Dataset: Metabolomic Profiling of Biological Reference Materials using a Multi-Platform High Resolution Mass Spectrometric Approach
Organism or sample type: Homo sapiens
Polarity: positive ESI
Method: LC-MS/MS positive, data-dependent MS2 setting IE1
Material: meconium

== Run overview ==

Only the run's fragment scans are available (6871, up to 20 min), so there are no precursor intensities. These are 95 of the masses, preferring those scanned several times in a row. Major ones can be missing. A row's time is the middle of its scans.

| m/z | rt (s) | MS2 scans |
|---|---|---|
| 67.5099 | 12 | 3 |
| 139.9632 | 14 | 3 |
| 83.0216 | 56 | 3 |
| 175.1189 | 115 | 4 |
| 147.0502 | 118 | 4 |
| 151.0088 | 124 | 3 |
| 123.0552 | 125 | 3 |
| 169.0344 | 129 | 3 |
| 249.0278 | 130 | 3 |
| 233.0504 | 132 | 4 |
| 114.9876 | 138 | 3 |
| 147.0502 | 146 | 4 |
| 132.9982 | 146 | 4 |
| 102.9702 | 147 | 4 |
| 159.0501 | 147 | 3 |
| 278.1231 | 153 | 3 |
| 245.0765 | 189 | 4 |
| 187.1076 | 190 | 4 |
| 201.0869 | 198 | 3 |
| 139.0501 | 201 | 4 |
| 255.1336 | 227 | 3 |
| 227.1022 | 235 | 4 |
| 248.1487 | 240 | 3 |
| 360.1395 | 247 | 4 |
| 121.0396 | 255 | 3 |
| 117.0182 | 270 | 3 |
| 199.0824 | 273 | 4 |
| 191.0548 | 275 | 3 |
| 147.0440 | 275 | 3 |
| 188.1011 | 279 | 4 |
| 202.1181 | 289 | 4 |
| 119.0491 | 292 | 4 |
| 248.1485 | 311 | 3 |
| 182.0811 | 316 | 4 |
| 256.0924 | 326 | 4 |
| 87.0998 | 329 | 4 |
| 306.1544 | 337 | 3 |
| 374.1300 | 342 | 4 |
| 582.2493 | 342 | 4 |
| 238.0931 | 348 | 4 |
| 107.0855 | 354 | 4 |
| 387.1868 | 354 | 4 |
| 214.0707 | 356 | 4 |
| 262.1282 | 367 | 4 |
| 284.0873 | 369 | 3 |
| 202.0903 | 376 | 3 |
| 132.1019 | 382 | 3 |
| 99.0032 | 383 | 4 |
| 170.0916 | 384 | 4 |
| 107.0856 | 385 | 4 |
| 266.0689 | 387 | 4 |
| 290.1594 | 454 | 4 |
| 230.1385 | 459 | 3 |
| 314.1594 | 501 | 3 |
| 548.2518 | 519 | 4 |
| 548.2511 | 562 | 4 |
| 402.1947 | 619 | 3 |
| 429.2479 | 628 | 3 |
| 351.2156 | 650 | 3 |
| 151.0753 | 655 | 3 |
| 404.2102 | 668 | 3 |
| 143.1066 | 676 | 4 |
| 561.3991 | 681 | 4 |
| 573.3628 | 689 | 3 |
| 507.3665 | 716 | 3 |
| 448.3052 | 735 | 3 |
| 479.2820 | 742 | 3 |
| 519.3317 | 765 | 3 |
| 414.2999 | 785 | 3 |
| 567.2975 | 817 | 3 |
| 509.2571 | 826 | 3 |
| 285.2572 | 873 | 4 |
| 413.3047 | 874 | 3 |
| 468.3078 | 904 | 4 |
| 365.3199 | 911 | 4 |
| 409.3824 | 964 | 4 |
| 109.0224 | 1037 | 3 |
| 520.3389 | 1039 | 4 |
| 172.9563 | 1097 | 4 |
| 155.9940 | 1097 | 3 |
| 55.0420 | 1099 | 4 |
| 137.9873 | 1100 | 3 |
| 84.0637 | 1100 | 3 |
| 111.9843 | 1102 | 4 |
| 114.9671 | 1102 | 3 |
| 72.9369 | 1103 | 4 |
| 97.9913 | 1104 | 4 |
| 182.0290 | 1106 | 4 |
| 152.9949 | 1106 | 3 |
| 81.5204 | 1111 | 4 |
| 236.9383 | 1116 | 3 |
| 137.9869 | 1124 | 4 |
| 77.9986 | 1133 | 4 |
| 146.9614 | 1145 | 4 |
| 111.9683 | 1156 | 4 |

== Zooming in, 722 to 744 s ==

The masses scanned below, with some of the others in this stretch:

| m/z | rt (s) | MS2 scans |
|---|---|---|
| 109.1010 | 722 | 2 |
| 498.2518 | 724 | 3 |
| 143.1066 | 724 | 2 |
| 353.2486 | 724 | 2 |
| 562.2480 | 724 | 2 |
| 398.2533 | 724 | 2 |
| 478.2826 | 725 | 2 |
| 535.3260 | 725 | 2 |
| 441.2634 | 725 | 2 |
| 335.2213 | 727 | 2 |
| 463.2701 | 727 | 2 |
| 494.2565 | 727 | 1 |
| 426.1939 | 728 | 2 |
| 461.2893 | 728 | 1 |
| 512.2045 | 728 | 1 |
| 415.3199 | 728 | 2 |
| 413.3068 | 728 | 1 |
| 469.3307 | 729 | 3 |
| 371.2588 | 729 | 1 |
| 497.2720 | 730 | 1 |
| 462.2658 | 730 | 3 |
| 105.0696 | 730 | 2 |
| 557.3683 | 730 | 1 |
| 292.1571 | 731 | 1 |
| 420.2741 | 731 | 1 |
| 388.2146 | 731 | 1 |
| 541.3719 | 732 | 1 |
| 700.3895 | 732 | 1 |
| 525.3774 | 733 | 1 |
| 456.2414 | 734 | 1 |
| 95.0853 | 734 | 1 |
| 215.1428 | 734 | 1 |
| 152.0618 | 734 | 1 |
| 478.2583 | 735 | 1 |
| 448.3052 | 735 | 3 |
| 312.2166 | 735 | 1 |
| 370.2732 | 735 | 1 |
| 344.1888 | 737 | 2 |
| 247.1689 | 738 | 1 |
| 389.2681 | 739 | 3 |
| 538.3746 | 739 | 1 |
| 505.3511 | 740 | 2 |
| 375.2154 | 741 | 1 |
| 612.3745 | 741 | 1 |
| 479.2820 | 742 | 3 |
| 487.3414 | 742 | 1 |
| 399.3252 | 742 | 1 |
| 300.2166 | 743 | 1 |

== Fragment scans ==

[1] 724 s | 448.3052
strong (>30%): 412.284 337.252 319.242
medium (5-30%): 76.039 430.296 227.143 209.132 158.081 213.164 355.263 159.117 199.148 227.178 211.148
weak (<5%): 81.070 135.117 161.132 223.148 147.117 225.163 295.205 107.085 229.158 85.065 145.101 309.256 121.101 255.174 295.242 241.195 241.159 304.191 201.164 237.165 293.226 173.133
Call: glycocholic acid, C26H43NO6, [M+H-H2O]+, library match (level 2). SMILES C12(C)C(O)CC3C(C(O)CC4CC(O)CCC43C)C1CCC2C(C)CCC(=O)NCC(=O)O. Belongs to Steroids and steroid derivatives.
Peak formulas, by exact mass: 76.039 C2H6NO2+ | 81.070 C6H9+ | 85.065 C5H9O+ | 107.085 C8H11+ | 121.101 C9H13+ | 135.117 C10H15+ | 145.101 C11H13+ | 147.117 C11H15+ | 158.081 C7H12NO3+ (*C(C)CCC(=O)NCC(=O)O) | 159.117 C12H15+ | 161.132 C12H17+ | 173.133 C13H17+ | 199.148 C15H19+ | 201.164 C15H21+ | 209.132 C16H17+ | 211.148 C16H19+ | 213.164 C16H21+ | 223.148 C17H19+ | 225.163 C17H21+ | 227.143 C16H19O+ | 229.158 C16H21O+ | 241.159 C17H21O+ | 241.195 C18H25+ | 295.242 C22H31+ | 319.242 C24H31+ | 337.252 C24H33O+ | 355.263 C24H35O2+ | 412.284 C26H38NO3+ | 430.296 C26H40NO4+

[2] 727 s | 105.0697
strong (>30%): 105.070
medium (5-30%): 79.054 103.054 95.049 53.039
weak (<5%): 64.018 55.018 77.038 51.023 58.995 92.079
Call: Composition C8H9+; not identified further.
Peak formulas, by exact mass: 51.023 C4H3+ | 53.039 C4H5+ | 77.038 C6H5+ | 79.054 C6H7+ | 105.070 precursor

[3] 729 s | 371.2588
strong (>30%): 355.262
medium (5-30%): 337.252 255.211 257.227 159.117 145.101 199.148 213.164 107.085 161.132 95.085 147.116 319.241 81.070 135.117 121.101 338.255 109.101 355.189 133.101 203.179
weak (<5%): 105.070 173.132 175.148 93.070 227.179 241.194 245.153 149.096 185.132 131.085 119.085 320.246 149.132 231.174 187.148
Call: Composition C24H35O3+; not identified further.

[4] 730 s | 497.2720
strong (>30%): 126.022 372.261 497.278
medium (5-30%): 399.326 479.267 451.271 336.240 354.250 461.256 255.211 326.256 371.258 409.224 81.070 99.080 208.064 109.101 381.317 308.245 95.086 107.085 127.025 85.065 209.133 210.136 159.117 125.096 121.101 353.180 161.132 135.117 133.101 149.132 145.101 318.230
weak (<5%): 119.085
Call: Low-mass fragments fit 161.132 C12H17+, 159.117 C12H15+, 149.132 C11H17+, 145.101 C11H13+, 135.117 C10H15+, 133.101 C10H13+, 125.096 C8H13O+, 121.101 C9H13+, 109.101 C8H13+, 107.085 C8H11+, 99.080 C6H11O+, 95.086 C7H11+, 85.065 C5H9O+, 81.070 C6H9+.

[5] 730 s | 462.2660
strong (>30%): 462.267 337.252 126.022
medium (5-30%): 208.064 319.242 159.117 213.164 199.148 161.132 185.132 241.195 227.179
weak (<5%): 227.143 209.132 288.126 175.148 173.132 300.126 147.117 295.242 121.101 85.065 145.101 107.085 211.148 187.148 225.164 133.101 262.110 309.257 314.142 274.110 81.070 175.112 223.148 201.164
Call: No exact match. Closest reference: Taurodeoxycholic acid, CC(CCC(=O)NCCS(=O)(=O)O)C1CCC2C3CCC4CC(O)CCC4(C)C3CC(O)C12C ([M+H-2H2O]+ 464.2829), shifted by -2.0157 (-H2). That gives C26H40NO4S+. The scaffold is a hypothesis.
Peak formulas, by exact mass: 107.085 C8H11+ | 121.101 C9H13+ | 126.022 C2H8NO3S+ | 133.101 C10H13+ | 145.101 C11H13+ | 147.117 C11H15+ | 159.117 C12H15+ | 161.132 C12H17+ | 173.132 C13H17+ | 175.112 C12H15O+ | 175.148 C13H19+ | 185.132 C14H17+ | 187.148 C14H19+ | 199.148 C15H19+ | 201.164 C15H21+ | 208.064 C7H14NO4S+ | 209.132 C16H17+ | 211.148 C16H19+ | 213.164 C16H21+ | 223.148 C17H19+ | 225.164 C17H21+ | 227.143 C16H19O+ | 227.179 C17H23+ | 241.195 C18H25+ | 262.110 C11H20NO4S+ | 288.126 C13H22NO4S+ | 300.126 C14H22NO4S+ | 319.242 C24H31+ | 337.252 C24H33O+ | 462.267 precursor

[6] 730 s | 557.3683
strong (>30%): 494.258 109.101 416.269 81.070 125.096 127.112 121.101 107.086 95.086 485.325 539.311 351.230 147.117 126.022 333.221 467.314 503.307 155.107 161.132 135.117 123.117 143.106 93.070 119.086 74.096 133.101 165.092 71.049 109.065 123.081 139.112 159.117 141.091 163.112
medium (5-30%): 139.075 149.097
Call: Low-mass fragments fit 163.112 C11H15O+, 161.132 C12H17+, 159.117 C12H15+, 155.107 C9H15O2+, 147.117 C11H15+, 143.106 C8H15O2+, 141.091 C8H13O2+, 139.112 C9H15O+, 135.117 C10H15+, 133.101 C10H13+, 127.112 C8H15O+, 125.096 C8H13O+, 123.117 C9H15+, 123.081 C8H11O+, 121.101 C9H13+, 119.086 C9H11+, 109.101 C8H13+, 109.065 C7H9O+, 107.086 C8H11+, 95.086 C7H11+, 93.070 C7H9+, 81.070 C6H9+, 74.096 C4H12N+, 71.049 C4H7O+.

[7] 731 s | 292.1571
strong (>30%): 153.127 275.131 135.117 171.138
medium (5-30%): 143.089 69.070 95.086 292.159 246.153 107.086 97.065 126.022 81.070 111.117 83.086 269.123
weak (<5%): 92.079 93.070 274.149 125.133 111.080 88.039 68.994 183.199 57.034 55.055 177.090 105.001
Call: Composition C13H26NO4S+; not identified further. Likely class: Carboxylic acids and derivatives.
Peak formulas, by exact mass: 69.070 C5H9+ | 81.070 C6H9+ | 83.086 C6H11+ | 88.039 C3H6NO2+ | 93.070 C7H9+ | 95.086 C7H11+ | 97.065 C6H9O+ | 107.086 C8H11+ | 111.080 C7H11O+ | 111.117 C8H15+ | 125.133 C9H17+ | 126.022 C2H8NO3S+ | 135.117 C10H15+ | 143.089 C8H15S+ | 153.127 C10H17O+ | 171.138 C10H19O2+ | 246.153 C12H24NO2S+ | 275.131 C13H23O4S+ | 292.159 precursor

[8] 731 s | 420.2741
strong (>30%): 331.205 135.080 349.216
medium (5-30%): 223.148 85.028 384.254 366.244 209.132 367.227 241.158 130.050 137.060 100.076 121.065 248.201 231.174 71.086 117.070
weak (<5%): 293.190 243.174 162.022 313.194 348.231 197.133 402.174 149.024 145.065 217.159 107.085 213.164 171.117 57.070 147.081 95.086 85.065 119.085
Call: Composition C24H38NO5+; not identified further.
Peak formulas, by exact mass: 71.086 C5H11+ | 85.028 C4H5O2+ | 100.076 C5H10NO+ | 117.070 C9H9+ | 121.065 C8H9O+ | 130.050 C5H8NO3+ | 135.080 C9H11O+ | 137.060 C8H9O2+ | 197.133 C15H17+ | 209.132 C16H17+ | 223.148 C17H19+ | 231.174 C16H23O+ | 241.158 C17H21O+ | 243.174 C17H23O+ | 248.201 C16H26NO+ | 293.190 C21H25O+ | 331.205 C24H27O+ | 348.231 C24H30NO+ | 349.216 C24H29O2+ | 366.244 C24H32NO2+ | 367.227 C24H31O3+ | 384.254 C24H34NO3+

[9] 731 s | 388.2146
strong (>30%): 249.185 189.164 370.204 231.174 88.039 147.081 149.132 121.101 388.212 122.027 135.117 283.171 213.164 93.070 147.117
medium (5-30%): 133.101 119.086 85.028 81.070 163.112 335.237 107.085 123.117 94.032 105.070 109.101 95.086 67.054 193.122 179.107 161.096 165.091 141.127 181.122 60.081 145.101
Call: C19H34NO5S+; most likely C19H33NO5S as [M+H]+. No structure assigned.
Peak formulas, by exact mass: 60.081 C3H10N+ | 67.054 C5H7+ | 81.070 C6H9+ | 85.028 C4H5O2+ | 88.039 C3H6NO2+ | 93.070 C7H9+ | 94.032 C2H8NOS+ | 95.086 C7H11+ | 105.070 C8H9+ | 107.085 C8H11+ | 109.101 C8H13+ | 119.086 C9H11+ | 121.101 C9H13+ | 122.027 C3H8NO2S+ | 123.117 C9H15+ | 133.101 C10H13+ | 135.117 C10H15+ | 141.127 C9H17O+ | 145.101 C11H13+ | 147.081 C10H11O+ | 147.117 C11H15+ | 149.132 C11H17+ | 161.096 C11H13O+ | 163.112 C11H15O+ | 165.091 C10H13O2+ | 179.107 C11H15O2+ | 181.122 C11H17O2+ | 189.164 C14H21+ | 193.122 C12H17O2+ | 213.164 C16H21+ | 231.174 C16H23O+ | 249.185 C16H25O2+ | 370.204 C19H32NO4S+ | 388.212 precursor

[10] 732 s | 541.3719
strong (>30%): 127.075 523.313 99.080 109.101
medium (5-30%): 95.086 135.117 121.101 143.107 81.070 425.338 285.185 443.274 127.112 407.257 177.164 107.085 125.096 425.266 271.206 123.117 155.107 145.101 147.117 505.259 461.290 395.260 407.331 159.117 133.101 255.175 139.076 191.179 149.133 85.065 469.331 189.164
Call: Low-mass fragments fit 159.117 C12H15+, 155.107 C9H15O2+, 149.133 C11H17+, 147.117 C11H15+, 145.101 C11H13+, 143.107 C8H15O2+, 139.076 C8H11O2+, 135.117 C10H15+, 133.101 C10H13+, 127.112 C8H15O+, 127.075 C7H11O2+, 125.096 C8H13O+, 123.117 C9H15+, 121.101 C9H13+, 109.101 C8H13+, 107.085 C8H11+, 99.080 C6H11O+, 95.086 C7H11+, 85.065 C5H9O+, 81.070 C6H9+.

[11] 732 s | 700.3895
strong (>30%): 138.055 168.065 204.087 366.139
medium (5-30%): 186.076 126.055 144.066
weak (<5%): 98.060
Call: Ion formula probably C35H58NO13+.
Peak formulas, by exact mass: 126.055 C6H8NO2+ | 138.055 C7H8NO2+ | 144.066 C6H10NO3+ | 168.065 C8H10NO3+ | 186.076 C8H12NO4+ | 204.087 C8H14NO5+ | 366.139 C14H24NO10+

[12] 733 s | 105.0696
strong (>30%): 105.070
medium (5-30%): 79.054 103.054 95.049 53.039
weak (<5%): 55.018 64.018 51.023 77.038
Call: Composition C8H9+; not identified further.
Peak formulas, by exact mass: 53.039 C4H5+ | 79.054 C6H7+ | 105.070 precursor

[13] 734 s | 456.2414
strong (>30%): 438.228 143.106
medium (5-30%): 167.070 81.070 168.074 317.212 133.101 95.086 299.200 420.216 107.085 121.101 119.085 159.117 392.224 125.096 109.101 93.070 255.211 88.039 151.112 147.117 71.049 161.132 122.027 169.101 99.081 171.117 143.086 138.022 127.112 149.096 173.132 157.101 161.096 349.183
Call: Low-mass fragments fit 173.132 C13H17+, 171.117 C13H15+, 169.101 C13H13+, 161.132 C12H17+, 159.117 C12H15+, 157.101 C12H13+, 151.112 C10H15O+, 149.096 C10H13O+, 147.117 C11H15+, 143.106 C8H15O2+, 143.086 C11H11+, 133.101 C10H13+, 127.112 C8H15O+, 125.096 C8H13O+, 121.101 C9H13+, 119.085 C9H11+, 109.101 C8H13+, 107.085 C8H11+, 99.081 C6H11O+, 95.086 C7H11+, 93.070 C7H9+, 88.039 C3H6NO2+, 81.070 C6H9+, 71.049 C4H7O+.

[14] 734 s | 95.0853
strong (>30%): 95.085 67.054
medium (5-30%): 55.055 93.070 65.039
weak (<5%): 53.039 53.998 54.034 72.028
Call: Composition C7H11+; not identified further. May be an in-source fragment.
Peak formulas, by exact mass: 53.039 C4H5+ | 55.055 C4H7+ | 65.039 C5H5+ | 67.054 C5H7+ | 95.085 precursor

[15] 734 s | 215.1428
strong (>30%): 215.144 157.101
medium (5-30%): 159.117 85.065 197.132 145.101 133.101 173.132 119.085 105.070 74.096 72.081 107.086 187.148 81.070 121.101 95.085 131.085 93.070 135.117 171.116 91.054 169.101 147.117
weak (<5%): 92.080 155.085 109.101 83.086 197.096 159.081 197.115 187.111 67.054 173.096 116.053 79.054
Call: Composition C15H19O+; not identified further.
Possible structures for C15H20O2 [M+H-H2O]+ (probability): C=C1C(=O)OC2CC3(C)CCCC(=C)C3CC12, p=0.31 | mokkolactone, C=C1CCC2C(C)C(=O)OC2C2C(=C)CCC12, p=0.04 | none of these, p=0.65
Peak formulas, by exact mass: 81.070 C6H9+ | 83.086 C6H11+ | 85.065 C5H9O+ | 91.054 C7H7+ | 93.070 C7H9+ | 95.085 C7H11+ | 105.070 C8H9+ | 107.086 C8H11+ | 109.101 C8H13+ | 119.085 C9H11+ | 121.101 C9H13+ | 131.085 C10H11+ | 133.101 C10H13+ | 135.117 C10H15+ | 145.101 C11H13+ | 147.117 C11H15+ | 155.085 C12H11+ | 157.101 C12H13+ | 159.117 C12H15+ | 169.101 C13H13+ | 171.116 C13H15+ | 173.132 C13H17+ | 187.148 C14H19+ | 197.132 C15H17+ | 215.144 precursor

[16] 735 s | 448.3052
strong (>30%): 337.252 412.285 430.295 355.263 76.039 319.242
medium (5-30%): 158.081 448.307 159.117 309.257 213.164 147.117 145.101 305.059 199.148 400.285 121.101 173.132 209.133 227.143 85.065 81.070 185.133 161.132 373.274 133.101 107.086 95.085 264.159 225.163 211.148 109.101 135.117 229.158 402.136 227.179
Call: glycohyocholic acid, C26H43NO6, [M+H-H2O]+, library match (level 2). SMILES C12C(O)C(O)C3CC(O)CCC3(C)C1CCC1(C)C(C(C)CCC(=O)NCC(=O)O)CCC21 Alternative with the same formula: glycocholic acid (CC(CCC(=O)NCC(=O)O)C1CCC2C3C(O)CC4CC(O)CCC4(C)C3CC(O)C12C).
Peak formulas, by exact mass: 76.039 C2H6NO2+ | 81.070 C6H9+ | 85.065 C5H9O+ | 95.085 C7H11+ | 107.086 C8H11+ | 109.101 C8H13+ | 121.101 C9H13+ | 133.101 C10H13+ | 135.117 C10H15+ | 145.101 C11H13+ | 147.117 C11H15+ | 158.081 C7H12NO3+ | 159.117 C12H15+ | 161.132 C12H17+ | 173.132 C13H17+ | 185.133 C14H17+ | 199.148 C15H19+ | 209.133 C16H17+ | 211.148 C16H19+ | 213.164 C16H21+ | 225.163 C17H21+ | 227.143 C16H19O+ | 227.179 C17H23+ | 309.257 C23H33+ | 319.242 C24H31+ | 337.252 C24H33O+ | 355.263 C24H35O2+ | 373.274 C24H37O3+ | 412.285 C26H38NO3+ | 430.295 C26H40NO4+ | 448.307 precursor

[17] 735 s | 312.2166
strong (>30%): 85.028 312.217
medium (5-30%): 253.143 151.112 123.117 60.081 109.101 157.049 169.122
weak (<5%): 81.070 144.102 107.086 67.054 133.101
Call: Lipid: CAR 10:2 (C17H29NO4, [M+H]+).
Peak formulas, by exact mass: 60.081 C3H10N+ | 81.070 C6H9+ | 85.028 C4H5O2+ | 109.101 C8H13+ | 123.117 C9H15+ | 151.112 C10H15O+ | 157.049 C7H9O4+ | 169.122 C10H17O2+ | 253.143 C14H21O4+ | 312.217 precursor

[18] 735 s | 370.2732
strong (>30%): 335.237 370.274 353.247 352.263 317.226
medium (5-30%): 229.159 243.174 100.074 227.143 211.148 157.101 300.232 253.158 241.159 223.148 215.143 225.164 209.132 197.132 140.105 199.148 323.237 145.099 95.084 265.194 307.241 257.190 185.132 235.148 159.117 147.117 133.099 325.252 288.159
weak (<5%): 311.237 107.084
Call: Composition C24H36NO2+; not identified further. Likely class: Steroids and steroid derivatives.
Peak formulas, by exact mass: 147.117 C11H15+ | 157.101 C12H13+ | 159.117 C12H15+ | 185.132 C14H17+ | 197.132 C15H17+ | 199.148 C15H19+ | 209.132 C16H17+ | 211.148 C16H19+ | 215.143 C15H19O+ | 223.148 C17H19+ | 225.164 C17H21+ | 227.143 C16H19O+ | 229.159 C16H21O+ | 241.159 C17H21O+ | 243.174 C17H23O+ | 253.158 C18H21O+ | 257.190 C18H25O+ | 300.232 C20H30NO+ | 307.241 C23H31+ | 311.237 C22H31O+ | 317.226 C24H29+ | 323.237 C23H31O+ | 325.252 C23H33O+ | 335.237 C24H31O+ | 352.263 C24H34NO+ | 353.247 C24H33O2+ | 370.274 precursor

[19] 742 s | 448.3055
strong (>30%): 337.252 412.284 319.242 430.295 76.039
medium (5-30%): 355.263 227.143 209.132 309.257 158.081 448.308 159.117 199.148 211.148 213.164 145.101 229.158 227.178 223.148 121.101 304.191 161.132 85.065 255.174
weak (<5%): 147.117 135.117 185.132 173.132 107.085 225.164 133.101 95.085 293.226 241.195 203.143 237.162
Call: Putatively glycocholic acid (C26H43NO6, [M+H-H2O]+): CC(CCC(=O)NCC(=O)O)C1CCC2C3C(O)CC4CC(O)CCC4(C)C3CC(O)C12C The spectrum does not separate it from glycohyocholic acid (CC(CCC(=O)NCC(=O)O)C1CCC2C3C(O)C(O)C4CC(O)CCC4(C)C3CCC12C).
Peak formulas, by exact mass: 76.039 C2H6NO2+ | 85.065 C5H9O+ | 95.085 C7H11+ | 107.085 C8H11+ | 121.101 C9H13+ | 133.101 C10H13+ | 135.117 C10H15+ | 145.101 C11H13+ | 147.117 C11H15+ | 158.081 C7H12NO3+ | 159.117 C12H15+ | 161.132 C12H17+ | 173.132 C13H17+ | 185.132 C14H17+ | 199.148 C15H19+ | 209.132 C16H17+ | 211.148 C16H19+ | 213.164 C16H21+ | 223.148 C17H19+ | 225.164 C17H21+ | 227.143 C16H19O+ | 229.158 C16H21O+ | 241.195 C18H25+ | 309.257 C23H33+ | 319.242 C24H31+ | 337.252 C24H33O+ | 355.263 C24H35O2+ | 412.284 C26H38NO3+ | 430.295 C26H40NO4+ | 448.308 precursor

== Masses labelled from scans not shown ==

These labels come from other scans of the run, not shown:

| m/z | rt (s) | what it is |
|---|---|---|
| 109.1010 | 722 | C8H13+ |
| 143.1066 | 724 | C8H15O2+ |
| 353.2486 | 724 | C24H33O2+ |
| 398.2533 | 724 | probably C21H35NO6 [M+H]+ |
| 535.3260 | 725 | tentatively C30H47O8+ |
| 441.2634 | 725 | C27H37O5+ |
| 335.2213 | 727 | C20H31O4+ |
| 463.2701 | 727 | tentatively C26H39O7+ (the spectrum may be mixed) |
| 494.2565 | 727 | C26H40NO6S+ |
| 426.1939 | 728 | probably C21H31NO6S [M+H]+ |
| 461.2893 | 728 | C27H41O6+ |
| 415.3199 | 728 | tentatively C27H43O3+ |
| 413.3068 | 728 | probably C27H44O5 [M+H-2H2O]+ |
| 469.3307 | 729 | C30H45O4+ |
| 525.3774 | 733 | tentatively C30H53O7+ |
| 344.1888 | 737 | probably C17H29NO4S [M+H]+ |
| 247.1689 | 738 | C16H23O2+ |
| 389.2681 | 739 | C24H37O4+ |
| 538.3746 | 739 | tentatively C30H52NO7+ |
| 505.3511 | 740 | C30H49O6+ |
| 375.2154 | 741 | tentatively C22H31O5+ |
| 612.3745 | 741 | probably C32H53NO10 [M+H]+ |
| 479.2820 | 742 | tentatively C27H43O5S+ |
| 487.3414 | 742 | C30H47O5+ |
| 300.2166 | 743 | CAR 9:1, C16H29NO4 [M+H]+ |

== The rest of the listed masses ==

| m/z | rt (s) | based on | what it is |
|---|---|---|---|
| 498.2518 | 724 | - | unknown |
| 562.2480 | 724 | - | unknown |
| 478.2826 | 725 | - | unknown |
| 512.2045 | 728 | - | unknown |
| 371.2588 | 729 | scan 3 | probably C24H35O3+ |
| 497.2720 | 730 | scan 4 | unknown |
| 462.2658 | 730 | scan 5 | C26H40NO4S+ |
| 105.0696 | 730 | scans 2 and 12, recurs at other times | C8H9+ (perhaps background, or a peak's tail) |
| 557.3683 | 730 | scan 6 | unknown |
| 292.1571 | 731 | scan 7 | C13H26NO4S+ |
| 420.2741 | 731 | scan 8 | C24H38NO5+ |
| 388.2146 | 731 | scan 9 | probably C19H33NO5S [M+H]+ |
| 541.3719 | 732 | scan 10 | unknown |
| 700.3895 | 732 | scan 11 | tentatively C35H58NO13+ |
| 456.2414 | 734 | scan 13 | unknown |
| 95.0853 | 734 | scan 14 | C7H11+ |
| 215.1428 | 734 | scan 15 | C15H19O+ |
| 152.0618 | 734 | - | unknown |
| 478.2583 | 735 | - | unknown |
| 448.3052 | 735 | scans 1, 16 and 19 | putatively glycocholic acid, C26H43NO6 [M+H-H2O]+ |
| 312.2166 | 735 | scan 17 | CAR 10:2, C17H29NO4 [M+H]+ |
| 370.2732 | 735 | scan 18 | C24H36NO2+ |
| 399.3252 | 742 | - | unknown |